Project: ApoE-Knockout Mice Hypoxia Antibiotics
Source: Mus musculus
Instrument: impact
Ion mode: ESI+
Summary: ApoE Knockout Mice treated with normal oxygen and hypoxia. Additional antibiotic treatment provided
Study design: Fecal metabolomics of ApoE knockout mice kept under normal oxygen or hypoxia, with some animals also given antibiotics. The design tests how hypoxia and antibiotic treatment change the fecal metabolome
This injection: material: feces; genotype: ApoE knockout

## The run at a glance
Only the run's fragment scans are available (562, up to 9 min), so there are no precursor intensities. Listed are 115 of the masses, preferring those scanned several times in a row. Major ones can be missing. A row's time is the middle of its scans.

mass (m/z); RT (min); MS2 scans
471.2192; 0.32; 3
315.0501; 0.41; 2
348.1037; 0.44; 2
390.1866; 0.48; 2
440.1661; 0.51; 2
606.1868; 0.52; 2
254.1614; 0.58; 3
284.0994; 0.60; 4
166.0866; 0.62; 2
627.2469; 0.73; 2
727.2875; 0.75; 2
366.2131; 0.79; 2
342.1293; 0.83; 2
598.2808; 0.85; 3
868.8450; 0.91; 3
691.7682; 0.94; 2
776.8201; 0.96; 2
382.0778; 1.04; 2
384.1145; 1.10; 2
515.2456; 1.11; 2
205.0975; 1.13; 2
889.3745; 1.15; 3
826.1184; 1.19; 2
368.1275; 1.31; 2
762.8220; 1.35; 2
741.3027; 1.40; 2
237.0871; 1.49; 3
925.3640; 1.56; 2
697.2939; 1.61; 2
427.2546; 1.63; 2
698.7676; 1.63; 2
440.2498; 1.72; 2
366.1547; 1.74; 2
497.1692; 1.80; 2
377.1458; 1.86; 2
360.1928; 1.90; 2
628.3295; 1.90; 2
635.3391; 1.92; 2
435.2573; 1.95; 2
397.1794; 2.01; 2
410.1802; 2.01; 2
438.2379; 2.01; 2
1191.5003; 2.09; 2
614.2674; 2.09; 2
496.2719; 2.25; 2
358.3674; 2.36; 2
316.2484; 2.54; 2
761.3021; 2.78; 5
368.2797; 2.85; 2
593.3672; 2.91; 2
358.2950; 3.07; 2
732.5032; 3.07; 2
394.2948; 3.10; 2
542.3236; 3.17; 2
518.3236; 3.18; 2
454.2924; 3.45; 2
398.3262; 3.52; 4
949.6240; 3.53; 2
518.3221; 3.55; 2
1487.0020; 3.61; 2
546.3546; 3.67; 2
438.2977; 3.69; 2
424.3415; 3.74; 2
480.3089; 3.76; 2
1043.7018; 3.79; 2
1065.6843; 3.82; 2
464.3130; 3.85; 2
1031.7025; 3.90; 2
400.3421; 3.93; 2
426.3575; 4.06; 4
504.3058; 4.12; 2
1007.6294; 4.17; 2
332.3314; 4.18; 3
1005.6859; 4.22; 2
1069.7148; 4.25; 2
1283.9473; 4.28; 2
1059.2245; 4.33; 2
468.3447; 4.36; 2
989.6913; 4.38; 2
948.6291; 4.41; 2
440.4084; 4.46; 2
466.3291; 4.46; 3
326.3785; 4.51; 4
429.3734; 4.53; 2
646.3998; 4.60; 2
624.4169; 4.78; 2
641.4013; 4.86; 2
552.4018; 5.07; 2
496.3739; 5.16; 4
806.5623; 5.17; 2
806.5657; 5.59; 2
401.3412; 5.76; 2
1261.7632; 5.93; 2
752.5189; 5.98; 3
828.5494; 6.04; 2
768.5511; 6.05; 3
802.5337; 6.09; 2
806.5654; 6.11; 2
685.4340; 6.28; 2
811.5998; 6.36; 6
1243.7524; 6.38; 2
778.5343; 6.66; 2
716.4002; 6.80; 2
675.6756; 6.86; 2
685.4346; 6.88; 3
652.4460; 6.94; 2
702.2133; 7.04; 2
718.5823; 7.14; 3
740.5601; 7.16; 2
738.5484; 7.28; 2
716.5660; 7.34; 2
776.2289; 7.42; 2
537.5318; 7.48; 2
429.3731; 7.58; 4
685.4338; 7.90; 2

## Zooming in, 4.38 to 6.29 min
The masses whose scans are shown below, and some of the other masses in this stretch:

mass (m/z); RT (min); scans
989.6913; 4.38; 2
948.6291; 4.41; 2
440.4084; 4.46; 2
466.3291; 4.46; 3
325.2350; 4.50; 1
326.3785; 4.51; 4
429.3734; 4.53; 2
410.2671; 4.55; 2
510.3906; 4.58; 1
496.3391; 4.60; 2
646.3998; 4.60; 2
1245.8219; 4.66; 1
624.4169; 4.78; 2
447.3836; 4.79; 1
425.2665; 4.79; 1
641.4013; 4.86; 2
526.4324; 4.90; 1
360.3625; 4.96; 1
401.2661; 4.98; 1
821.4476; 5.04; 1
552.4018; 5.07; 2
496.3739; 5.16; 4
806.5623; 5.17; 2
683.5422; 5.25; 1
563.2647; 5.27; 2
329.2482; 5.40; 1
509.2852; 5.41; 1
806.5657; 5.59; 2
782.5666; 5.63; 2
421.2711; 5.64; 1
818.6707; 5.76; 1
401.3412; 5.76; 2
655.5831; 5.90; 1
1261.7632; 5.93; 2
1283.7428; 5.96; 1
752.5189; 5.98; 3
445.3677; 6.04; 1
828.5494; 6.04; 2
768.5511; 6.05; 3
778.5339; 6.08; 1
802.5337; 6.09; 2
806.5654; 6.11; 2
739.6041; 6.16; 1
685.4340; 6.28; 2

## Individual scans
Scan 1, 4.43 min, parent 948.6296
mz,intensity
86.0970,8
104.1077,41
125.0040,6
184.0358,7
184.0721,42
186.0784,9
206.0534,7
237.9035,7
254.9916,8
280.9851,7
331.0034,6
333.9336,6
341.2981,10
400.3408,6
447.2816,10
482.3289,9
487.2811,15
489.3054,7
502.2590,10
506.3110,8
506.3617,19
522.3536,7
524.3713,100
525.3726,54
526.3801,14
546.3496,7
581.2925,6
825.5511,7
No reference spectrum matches. No formula scored well. Fragments with one fitting formula: 104.1077 C5H14NO+, 86.0970 C5H12N+.

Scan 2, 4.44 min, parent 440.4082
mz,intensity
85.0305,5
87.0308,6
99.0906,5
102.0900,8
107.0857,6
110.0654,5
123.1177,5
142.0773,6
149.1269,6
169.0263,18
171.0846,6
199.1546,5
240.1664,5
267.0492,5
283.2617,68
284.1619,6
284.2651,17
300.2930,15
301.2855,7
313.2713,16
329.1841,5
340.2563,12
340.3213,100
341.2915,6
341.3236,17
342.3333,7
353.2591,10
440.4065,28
Best ion formula, uncertain: C27H54NO3+. A better scan would help confirm this. Estimated probability 0.78.
Fragment ions: 107.0857 C8H11+; 123.1177 C9H15+; 283.2617 C18H35O2+; 340.3213 C21H42NO2+; 440.4065 precursor

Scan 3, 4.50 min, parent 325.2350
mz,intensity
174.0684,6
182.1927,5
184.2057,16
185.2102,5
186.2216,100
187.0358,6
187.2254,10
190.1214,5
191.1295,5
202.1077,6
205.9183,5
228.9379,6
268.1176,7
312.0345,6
Best ion formula, uncertain: C19H33O4+. A better scan would help confirm this. Some main peaks are unassigned, so the spectrum may be mixed.

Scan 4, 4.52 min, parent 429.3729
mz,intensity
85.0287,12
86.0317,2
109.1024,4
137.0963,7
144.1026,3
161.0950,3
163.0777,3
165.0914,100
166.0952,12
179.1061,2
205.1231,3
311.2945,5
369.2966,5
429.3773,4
Ion C29H49O2+, likely [M+H]+ of C29H48O2; structure open. Estimated probability 0.81.
Structure candidates for C29H48O2 [M+H]+, most likely first: Cc1c(C)c2c(c(C)c1O)CCC(C)(C=CCC(C)CCCC(C)CCCC(C)C)O2, p=19%; Cc1c(C)c2c(c(C)c1O)CCC(C)(CCCC(C)CCCC(C)CCC1CC1C)O2, p=5%; C=C(C)C(CCC(C)CCCC(C)C)CCC1(C)CCc2c(C)c(O)c(C)c(C)c2O1, p=4%; CCCCCCCCCCCCCC=CCC1(C)CCc2c(C)c(O)c(C)c(C)c2O1, p=3%; not listed, p=69%
Fragment ions: 85.0287 C4H5O2+; 109.1024 C8H13+; 137.0963 C9H13O+; 165.0914 C10H13O2+; 311.2945 C20H39O2+; 429.3773 precursor

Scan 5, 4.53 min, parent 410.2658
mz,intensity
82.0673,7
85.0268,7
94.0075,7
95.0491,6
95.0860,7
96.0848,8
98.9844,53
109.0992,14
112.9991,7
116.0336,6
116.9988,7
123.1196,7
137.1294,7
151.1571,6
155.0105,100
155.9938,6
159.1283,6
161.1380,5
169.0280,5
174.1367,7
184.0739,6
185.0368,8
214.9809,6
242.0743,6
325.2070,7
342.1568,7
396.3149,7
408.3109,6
Best ion formula, uncertain: C19H41NO6P+. Estimated probability 0.63.
Structure candidates for C19H37O6P [M+NH4]+, most likely first: CPA(16:0/0:0), CCCCCCCCCCCCCCCC(=O)OCC1COP(=O)(O)O1, p=21%; not listed, p=79%
Fragment ions: 95.0491 C6H7O+; 95.0860 C7H11+; 98.9844 H4O4P+; 112.9991 CH6O4P+; 116.0336 C4H6NO3+; 155.0105 C3H8O5P+; 184.0739 C5H15NO4P+; 185.0368 C8H10O3P+

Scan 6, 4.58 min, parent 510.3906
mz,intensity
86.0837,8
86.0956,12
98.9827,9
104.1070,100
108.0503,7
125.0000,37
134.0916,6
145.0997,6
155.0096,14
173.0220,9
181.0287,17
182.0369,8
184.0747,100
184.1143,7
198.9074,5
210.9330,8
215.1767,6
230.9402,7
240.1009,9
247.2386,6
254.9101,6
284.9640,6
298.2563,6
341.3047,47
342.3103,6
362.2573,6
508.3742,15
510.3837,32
A weak lead: LPC O-18:0, C26H56NO6P, [M+H]+. Estimated probability 0.60.
Fragment ions: 86.0956 C5H12N+; 104.1070 C5H14NO+; 125.0000 C2H6O4P+; 155.0096 C3H8O5P+; 173.0220 C3H10O6P+; 341.3047 C21H41O3+

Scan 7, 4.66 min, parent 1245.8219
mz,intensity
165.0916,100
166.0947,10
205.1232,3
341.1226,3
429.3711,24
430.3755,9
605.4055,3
Best ion formula, uncertain: C70H117O18+. Estimated probability 0.77.
Fragment ions: 165.0916 C10H13O2+; 429.3711 C29H49O2+

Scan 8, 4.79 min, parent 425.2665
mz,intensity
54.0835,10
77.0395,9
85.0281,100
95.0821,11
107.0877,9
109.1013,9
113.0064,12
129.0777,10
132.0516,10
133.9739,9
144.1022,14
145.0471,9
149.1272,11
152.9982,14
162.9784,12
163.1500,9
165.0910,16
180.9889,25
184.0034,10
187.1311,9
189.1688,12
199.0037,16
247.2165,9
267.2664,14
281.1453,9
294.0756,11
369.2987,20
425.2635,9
Best ion formula, uncertain: C22H37N2O6+. A better scan would help confirm this. Estimated probability 0.67.
Fragment ions: 77.0395 C6H5+; 85.0281 C4H5O2+; 109.1013 C8H13+; 144.1022 C7H14NO2+; 165.0910 C10H13O2+; 247.2165 C16H27N2+; 267.2664 C18H35O+; 425.2635 precursor

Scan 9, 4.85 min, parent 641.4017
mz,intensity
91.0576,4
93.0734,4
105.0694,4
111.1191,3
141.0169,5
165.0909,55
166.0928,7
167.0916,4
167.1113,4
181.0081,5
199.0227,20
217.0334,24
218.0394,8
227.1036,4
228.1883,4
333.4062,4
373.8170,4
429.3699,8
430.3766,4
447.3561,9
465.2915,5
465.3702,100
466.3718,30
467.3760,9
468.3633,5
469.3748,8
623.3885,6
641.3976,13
Best ion formula, uncertain: C36H58NaO8+. Estimated probability 0.81.
Fragment ions: 141.0169 C4H6NaO4+; 165.0909 C10H13O2+; 465.3702 C30H50NaO2+; 623.3885 C36H56NaO7+ (H2O lost); 641.3976 precursor

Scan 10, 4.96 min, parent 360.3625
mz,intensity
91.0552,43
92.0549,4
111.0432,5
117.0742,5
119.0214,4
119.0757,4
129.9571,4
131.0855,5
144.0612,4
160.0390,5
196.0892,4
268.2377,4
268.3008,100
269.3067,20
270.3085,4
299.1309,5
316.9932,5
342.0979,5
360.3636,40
[M]+ of C25H46N: Cetalkonium, CCCCCCCCCCCCCCCC[N+](C)(C)Cc1ccccc1, or an isomer much like it. A better scan would help confirm this. Estimated probability 0.93.
Structure candidates for C25H46N [M]+, most likely first: Cetalkonium, CCCCCCCCCCCCCCCC[N+](C)(C)Cc1ccccc1, p=44%; not listed, p=56%
Fragment ions: 91.0552 C7H7+; 131.0855 C10H11+; 268.3008 C18H38N+ (C7H8 lost); 360.3636 precursor

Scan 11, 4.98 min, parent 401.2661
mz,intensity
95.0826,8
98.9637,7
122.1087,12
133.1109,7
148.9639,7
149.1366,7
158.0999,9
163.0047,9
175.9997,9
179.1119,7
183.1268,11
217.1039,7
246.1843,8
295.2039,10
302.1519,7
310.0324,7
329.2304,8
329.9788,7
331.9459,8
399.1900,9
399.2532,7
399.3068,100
Best ion formula, uncertain: C23H38NaO4+. Another ion of the same compound would help confirm this. Some main peaks are unassigned, so the spectrum may be mixed.

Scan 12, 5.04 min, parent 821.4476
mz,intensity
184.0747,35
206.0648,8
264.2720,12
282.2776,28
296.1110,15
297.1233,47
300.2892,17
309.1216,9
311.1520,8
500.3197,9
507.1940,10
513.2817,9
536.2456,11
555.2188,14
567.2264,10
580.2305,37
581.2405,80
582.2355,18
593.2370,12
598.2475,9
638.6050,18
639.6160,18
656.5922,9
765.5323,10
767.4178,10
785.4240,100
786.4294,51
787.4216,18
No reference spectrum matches. No formula scored well. Neutral losses: 2 H2O to 785.4240, 3 H2O to 767.4178.

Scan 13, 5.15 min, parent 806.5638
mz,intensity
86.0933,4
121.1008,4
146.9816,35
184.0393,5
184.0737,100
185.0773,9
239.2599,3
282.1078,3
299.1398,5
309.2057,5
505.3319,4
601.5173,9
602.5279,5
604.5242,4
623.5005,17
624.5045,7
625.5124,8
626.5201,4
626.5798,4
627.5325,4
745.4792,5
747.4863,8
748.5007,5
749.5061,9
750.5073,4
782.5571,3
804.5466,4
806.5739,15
Ion C46H81NO8P+, likely [M+H]+ of C46H80NO8P; structure open. Estimated probability 0.76. Likely class: Glycerophospholipids.
Fragment ions: 184.0393 C11H6NO2+; 184.0737 C5H15NO4P+; 299.1398 C15H24O4P+; 309.2057 C18H29O4+; 601.5173 C39H69O4+; 806.5739 precursor

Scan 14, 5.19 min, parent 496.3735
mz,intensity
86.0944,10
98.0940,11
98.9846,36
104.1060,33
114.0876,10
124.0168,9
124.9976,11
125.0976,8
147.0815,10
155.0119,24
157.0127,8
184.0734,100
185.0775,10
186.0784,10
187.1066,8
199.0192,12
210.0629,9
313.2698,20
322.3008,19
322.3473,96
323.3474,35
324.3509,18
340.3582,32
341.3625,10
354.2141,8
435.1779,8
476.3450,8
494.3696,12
Ion C25H55NO6P+, likely [M+H]+ of C25H54NO6P; structure open. Estimated probability 0.75.
Fragment ions: 98.9846 H4O4P+; 104.1060 C5H14NO+; 124.0168 C2H7NO3P+; 147.0815 C10H11O+; 184.0734 C5H15NO4P+; 322.3473 C22H44N+; 340.3582 C22H46NO+

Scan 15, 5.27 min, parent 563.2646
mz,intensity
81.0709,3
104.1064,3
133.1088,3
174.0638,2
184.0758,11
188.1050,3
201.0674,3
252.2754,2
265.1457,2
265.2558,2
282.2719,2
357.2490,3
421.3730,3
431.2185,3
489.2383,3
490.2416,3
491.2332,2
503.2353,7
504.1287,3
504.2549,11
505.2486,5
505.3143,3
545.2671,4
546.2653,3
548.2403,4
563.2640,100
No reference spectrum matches. No formula scored well. Fragments with one fitting formula: 104.1064 C5H14NO+, 81.0709 C6H9+.

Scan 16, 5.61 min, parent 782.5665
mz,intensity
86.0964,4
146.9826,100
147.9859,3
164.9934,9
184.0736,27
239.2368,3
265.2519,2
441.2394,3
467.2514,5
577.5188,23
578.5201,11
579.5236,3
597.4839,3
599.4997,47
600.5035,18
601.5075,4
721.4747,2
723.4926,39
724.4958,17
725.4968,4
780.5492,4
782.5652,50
Probably PC 34:1, C42H82NO8P, as [M+Na]+. Estimated probability 0.85.
Fragment ions: 86.0964 C5H12N+; 146.9826 C2H5NaO4P+; 164.9934 C2H7NaO5P+; 467.2514 C23H41NaO6P+; 723.4926 C39H73NaO8P+ (C3H9N lost); 782.5652 precursor

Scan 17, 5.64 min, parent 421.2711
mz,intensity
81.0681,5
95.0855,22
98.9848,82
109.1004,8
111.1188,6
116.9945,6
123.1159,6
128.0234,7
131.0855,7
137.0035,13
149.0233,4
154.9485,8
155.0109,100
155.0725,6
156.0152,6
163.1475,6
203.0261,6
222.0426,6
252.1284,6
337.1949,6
Ion C21H42O6P+, likely [M+H]+ of C21H41O6P; structure open. Estimated probability 0.72.
Fragment ions: 95.0855 C7H11+; 98.9848 H4O4P+; 109.1004 C8H13+; 123.1159 C9H15+; 131.0855 C10H11+; 149.0233 C8H5O3+; 155.0109 C3H8O5P+; 163.1475 C12H19+; 337.1949 C19H30O3P+

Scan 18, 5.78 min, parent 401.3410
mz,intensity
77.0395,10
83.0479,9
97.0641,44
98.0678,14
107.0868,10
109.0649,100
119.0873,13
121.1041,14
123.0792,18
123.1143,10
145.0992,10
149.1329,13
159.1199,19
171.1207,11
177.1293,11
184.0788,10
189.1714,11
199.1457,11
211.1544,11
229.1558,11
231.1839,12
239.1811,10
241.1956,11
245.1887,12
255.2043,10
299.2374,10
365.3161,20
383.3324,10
Composition C27H45O2+; not identified further.

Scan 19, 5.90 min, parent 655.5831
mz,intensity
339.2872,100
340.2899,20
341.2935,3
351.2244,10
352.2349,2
Best ion formula, uncertain: C38H80NaO6+. Estimated probability 0.76.

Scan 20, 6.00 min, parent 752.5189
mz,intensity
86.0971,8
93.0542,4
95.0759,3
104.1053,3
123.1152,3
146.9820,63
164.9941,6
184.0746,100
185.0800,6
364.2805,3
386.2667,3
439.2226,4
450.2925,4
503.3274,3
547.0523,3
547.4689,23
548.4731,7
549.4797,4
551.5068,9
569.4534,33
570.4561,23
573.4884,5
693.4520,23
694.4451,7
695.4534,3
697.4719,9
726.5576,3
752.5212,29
Best ion formula, uncertain: C42H75NO8P+. Estimated probability 0.50.
Fragment ions: 86.0971 C5H12N+; 164.9941 C4H6O5P+; 547.4689 C35H63O4+; 573.4884 C37H65O4+; 693.4520 C39H66O8P+ (C3H9N lost); 694.4451 C38H65NO8P+ (C4H10 lost); 752.5212 precursor

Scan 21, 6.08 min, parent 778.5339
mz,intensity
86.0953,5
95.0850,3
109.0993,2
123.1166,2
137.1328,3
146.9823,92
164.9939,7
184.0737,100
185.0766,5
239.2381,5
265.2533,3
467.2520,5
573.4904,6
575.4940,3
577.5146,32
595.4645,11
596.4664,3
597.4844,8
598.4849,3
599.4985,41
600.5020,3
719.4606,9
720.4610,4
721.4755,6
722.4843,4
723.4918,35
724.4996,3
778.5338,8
Best ion formula, uncertain: C42H78NNaO8P+. Estimated probability 0.59. Likely class: Glycerophospholipids.
Fragment ions: 86.0953 C5H12N+; 146.9823 C2H5NaO4P+; 239.2381 C16H31O+; 467.2520 C23H41NaO6P+; 719.4606 C39H69NaO8P+ (C3H9N lost); 721.4755 C39H71NaO8P+ (C3H7N lost); 778.5338 precursor

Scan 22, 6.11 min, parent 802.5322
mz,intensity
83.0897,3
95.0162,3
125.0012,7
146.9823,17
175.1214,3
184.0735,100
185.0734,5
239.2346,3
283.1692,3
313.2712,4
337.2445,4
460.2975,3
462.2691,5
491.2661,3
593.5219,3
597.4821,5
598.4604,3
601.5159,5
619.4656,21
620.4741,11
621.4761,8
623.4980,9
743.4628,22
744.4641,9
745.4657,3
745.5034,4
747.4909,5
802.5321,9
Best ion formula, uncertain: C46H77NO8P+. Estimated probability 0.61.
Fragment ions: 125.0012 C2H6O4P+; 184.0735 C5H15NO4P+; 743.4628 C43H68O8P+ (C3H9N lost); 747.4909 C43H72O8P+ (C3H5N lost); 802.5321 precursor

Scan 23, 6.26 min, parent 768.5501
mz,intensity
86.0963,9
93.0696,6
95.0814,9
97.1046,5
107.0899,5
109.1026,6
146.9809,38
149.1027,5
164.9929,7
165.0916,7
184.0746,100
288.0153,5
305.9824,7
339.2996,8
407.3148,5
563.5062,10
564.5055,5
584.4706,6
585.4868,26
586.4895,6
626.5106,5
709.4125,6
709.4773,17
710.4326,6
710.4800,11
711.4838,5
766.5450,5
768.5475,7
Best ion formula, uncertain: C43H79NO8P+. Estimated probability 0.52.
Fragment ions: 86.0963 C5H12N+; 93.0696 C7H9+; 109.1026 C8H13+; 165.0916 C10H13O2+; 407.3148 C25H43O4+; 563.5062 C36H67O4+; 584.4706 C37H62NO4+; 585.4868 C38H65O4+; 709.4773 C40H70O8P+ (C3H9N lost); 710.4800 C39H69NO8P+ (C4H10 lost)

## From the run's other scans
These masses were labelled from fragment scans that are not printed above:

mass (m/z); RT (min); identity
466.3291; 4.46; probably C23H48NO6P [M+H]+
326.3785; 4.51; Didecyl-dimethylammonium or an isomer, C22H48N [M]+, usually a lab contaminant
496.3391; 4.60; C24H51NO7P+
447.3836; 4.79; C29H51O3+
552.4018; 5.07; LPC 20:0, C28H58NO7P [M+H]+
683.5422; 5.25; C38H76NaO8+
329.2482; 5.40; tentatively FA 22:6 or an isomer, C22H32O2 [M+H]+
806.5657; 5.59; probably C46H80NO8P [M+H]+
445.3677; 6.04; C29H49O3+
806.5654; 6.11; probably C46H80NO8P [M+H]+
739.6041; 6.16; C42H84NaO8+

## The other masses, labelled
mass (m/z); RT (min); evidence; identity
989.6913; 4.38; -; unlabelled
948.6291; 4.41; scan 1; unlabelled
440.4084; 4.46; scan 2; tentatively C27H54NO3+
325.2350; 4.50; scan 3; tentatively C19H33O4+ (the spectrum may be mixed)
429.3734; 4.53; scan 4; probably C29H48O2 [M+H]+
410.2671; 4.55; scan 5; tentatively C19H41NO6P+
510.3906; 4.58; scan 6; tentatively LPC O-18:0, C26H56NO6P [M+H]+
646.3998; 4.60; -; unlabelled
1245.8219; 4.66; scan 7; tentatively C70H117O18+
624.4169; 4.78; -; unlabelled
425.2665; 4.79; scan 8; tentatively C22H37N2O6+
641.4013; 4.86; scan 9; tentatively C36H58NaO8+
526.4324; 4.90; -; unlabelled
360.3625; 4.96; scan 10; likely Cetalkonium or an isomer, C25H46N [M]+, usually a lab contaminant
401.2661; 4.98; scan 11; tentatively C23H38NaO4+ (the spectrum may be mixed)
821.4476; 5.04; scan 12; unlabelled
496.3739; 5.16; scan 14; probably C25H54NO6P [M+H]+
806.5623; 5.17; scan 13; probably C46H80NO8P [M+H]+
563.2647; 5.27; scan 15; unlabelled
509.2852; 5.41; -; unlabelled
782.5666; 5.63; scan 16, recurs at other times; likely PC 34:1, C42H82NO8P [M+Na]+ (perhaps background, or a peak's tail)
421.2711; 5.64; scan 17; probably C21H41O6P [M+H]+
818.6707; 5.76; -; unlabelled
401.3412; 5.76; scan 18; probably C27H45O2+
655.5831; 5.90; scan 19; tentatively C38H80NaO6+
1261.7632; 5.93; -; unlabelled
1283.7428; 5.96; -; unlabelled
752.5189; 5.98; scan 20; tentatively C42H75NO8P+
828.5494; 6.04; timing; probably [M+Na]+ of the molecule that gives 806.5654 (C46H80NO8P)
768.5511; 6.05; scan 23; tentatively C43H79NO8P+
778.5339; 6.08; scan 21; tentatively C42H78NNaO8P+
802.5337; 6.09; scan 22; tentatively C46H77NO8P+
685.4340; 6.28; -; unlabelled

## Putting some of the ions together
- At 6.11 min, 2 masses probably come from one molecule, C46H80NO8P: 806.5654 [M+H]+ and 828.5494 [M+Na]+.